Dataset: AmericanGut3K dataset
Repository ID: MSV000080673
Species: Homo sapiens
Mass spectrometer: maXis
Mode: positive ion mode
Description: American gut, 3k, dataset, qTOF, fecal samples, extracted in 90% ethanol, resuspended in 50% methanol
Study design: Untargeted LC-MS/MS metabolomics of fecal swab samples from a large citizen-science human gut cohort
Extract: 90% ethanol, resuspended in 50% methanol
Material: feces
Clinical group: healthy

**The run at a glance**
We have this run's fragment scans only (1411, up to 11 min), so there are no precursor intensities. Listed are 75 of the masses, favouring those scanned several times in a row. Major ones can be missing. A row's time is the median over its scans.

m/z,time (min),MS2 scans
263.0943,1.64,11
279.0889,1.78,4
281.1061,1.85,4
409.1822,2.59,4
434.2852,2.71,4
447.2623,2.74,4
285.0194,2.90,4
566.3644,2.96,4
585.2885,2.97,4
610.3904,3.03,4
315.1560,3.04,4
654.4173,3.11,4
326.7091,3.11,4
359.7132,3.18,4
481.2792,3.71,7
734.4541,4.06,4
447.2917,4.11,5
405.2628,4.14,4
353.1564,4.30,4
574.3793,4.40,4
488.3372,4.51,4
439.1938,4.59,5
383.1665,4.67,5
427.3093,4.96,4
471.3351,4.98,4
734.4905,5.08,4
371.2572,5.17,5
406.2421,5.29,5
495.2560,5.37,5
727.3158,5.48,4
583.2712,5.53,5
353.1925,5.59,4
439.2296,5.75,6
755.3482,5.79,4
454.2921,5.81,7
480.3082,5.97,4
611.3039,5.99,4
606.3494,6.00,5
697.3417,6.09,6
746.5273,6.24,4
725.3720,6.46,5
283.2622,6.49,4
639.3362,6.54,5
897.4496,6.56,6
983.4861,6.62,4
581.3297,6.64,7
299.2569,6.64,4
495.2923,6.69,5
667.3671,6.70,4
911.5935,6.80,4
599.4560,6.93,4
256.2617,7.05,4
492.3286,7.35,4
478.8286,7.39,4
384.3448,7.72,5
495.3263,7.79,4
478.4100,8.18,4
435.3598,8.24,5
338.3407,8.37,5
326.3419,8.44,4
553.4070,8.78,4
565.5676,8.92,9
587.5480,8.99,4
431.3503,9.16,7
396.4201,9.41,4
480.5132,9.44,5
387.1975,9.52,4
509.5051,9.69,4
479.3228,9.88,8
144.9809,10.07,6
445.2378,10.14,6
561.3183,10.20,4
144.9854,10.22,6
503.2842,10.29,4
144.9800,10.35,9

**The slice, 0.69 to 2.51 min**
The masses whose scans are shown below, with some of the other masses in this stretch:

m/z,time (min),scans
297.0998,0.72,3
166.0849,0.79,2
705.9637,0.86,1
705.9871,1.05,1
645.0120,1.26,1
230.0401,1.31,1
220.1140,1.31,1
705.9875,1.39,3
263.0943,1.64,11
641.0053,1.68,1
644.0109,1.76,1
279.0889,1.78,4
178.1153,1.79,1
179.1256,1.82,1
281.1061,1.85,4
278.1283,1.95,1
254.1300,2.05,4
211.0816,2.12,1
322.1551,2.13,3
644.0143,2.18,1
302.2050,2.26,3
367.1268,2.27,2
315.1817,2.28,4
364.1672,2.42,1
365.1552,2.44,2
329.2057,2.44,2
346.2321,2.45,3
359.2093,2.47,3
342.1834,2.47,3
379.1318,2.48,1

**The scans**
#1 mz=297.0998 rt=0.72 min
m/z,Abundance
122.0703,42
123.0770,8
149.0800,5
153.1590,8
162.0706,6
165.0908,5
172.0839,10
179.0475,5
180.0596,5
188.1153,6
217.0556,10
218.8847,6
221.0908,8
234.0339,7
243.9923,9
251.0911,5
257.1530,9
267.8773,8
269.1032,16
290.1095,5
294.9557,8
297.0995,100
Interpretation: Tentative composition C12H17N4O3S+. A better scan would help confirm this.

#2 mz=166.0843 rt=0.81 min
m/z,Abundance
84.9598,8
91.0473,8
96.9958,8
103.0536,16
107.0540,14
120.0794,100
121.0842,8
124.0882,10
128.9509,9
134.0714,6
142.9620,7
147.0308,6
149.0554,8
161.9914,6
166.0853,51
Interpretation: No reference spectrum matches. No confident formula. Mass differences fit CH2O2 to 120.0794. Low-mass fragments fit 103.0536 C8H7+.

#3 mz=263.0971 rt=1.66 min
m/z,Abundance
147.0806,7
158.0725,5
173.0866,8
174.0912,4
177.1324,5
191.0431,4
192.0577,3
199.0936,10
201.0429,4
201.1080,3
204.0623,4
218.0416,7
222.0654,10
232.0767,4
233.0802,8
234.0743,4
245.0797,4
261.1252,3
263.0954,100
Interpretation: Composition C12H15N4OS+; not identified further.

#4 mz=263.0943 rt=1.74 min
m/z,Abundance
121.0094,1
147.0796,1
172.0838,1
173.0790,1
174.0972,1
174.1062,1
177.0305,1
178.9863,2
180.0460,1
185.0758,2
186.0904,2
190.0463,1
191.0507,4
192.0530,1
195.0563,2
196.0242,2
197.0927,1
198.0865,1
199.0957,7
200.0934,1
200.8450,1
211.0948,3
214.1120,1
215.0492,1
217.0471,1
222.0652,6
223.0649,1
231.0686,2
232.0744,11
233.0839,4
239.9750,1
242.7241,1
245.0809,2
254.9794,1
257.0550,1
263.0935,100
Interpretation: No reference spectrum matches. No confident formula. Mass differences fit CH2O to 233.0839, CH4O to 231.0686.

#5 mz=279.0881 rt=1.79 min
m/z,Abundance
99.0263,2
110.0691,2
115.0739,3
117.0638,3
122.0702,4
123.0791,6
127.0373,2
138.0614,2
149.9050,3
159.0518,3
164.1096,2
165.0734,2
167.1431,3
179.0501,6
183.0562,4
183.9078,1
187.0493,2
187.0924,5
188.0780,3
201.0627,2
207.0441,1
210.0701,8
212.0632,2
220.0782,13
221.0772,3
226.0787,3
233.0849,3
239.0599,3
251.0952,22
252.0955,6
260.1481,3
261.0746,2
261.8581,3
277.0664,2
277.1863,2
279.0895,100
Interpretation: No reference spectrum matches. No confident formula. Low-mass fragments fit 122.0702 C6H8N3+.

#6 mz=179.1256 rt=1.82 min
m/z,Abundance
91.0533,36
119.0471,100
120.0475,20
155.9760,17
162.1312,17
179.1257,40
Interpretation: Composition C11H16NO+; not identified further. The selected precursor is its M+1 isotope peak.

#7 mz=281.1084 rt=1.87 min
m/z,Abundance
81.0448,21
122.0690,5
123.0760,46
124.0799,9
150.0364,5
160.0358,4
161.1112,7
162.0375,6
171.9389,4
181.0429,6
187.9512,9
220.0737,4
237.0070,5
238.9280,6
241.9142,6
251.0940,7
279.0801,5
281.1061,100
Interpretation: Tentative composition C12H17N4O2S+. A better scan would help confirm this.

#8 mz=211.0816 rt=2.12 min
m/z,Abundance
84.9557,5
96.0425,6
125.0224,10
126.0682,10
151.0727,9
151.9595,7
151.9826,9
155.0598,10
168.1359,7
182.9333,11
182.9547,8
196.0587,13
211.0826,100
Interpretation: Tentative composition C8H11N4O3+. A better scan would help confirm this.

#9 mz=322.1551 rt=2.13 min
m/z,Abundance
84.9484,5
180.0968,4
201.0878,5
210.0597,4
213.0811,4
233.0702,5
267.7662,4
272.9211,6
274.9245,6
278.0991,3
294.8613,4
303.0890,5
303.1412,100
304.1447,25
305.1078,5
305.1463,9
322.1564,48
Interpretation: Tentative composition C19H20N3O2+. A better scan would help confirm this.

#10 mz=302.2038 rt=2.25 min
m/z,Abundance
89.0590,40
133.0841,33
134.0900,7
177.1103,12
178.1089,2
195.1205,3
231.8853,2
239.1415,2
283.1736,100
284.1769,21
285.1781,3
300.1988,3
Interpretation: Likely magnesium adduct ion: MgC16H31O2Na+.

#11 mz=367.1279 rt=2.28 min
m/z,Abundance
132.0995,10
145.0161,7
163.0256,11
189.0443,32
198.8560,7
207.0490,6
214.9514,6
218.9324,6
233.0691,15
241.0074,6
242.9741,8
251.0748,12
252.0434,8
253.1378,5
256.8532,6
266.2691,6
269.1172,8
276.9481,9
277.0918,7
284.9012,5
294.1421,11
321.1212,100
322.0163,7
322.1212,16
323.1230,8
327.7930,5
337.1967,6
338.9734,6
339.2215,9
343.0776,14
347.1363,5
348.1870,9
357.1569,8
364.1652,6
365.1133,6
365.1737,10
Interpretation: Tentative composition C20H19N2O5+.
Annotated peaks:
321.1212 = C19H17N2O3+ (loss of CH2O2)
269.1172 = C17H17O3+ (loss of C3H2N2O2)
233.0691 = C15H9N2O+
163.0256 = C8H5NO3+•

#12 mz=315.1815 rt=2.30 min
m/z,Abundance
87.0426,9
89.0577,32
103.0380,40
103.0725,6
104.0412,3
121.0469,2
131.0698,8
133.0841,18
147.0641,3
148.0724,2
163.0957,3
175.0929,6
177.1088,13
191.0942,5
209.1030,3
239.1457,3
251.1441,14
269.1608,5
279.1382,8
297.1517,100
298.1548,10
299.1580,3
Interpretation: Likely magnesium adduct ion: MgC15H31O3S+.

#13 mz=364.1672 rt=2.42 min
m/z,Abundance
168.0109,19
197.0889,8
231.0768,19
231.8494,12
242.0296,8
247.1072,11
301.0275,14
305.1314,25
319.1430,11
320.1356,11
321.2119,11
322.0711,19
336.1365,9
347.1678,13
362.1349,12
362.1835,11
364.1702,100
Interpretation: Tentative composition C21H22N3O3+. A better scan would help confirm this.

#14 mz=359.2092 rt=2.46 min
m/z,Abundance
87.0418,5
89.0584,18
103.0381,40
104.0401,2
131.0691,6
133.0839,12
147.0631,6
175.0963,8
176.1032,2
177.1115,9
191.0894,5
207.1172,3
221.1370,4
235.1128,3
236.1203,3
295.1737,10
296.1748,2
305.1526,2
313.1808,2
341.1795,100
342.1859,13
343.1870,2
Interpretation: Likely magnesium adduct ion: MgC17H35O4S+.

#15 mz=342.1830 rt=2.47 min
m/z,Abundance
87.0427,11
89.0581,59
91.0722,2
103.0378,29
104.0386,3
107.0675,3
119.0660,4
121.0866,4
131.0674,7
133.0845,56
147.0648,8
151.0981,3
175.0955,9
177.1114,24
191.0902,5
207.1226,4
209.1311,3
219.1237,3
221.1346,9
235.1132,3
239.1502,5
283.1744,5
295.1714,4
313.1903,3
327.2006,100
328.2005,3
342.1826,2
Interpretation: Likely magnesium adduct ion: MgC18H28N3S+.

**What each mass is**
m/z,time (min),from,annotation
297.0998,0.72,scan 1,tentatively C12H17N4O3S+
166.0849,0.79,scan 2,not assigned
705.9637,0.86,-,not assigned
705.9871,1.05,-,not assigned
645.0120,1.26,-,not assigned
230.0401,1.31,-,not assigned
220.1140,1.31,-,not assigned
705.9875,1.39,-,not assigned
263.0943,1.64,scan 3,probably C12H15N4OS+
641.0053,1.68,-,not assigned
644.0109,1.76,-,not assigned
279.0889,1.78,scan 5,not assigned
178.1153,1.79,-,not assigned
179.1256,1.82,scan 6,perhaps an isotope peak of C11H16NO+
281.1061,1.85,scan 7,tentatively C12H17N4O2S+
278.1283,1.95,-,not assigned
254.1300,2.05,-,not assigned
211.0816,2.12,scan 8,tentatively C8H11N4O3+
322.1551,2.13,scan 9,tentatively C19H20N3O2+
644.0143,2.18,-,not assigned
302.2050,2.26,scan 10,probably a magnesium adduct ion
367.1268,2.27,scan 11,tentatively C20H19N2O5+
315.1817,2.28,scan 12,"probably a magnesium adduct ion, in a PEG-type series, so probably a contaminant"
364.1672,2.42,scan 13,tentatively C21H22N3O3+
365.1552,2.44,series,"likely a PEG-type polymer or detergent, in a series with steps of C2H4O"
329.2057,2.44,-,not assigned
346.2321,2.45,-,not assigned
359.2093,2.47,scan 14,"probably a magnesium adduct ion, in a PEG-type series, so probably a contaminant"
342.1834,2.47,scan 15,probably a magnesium adduct ion
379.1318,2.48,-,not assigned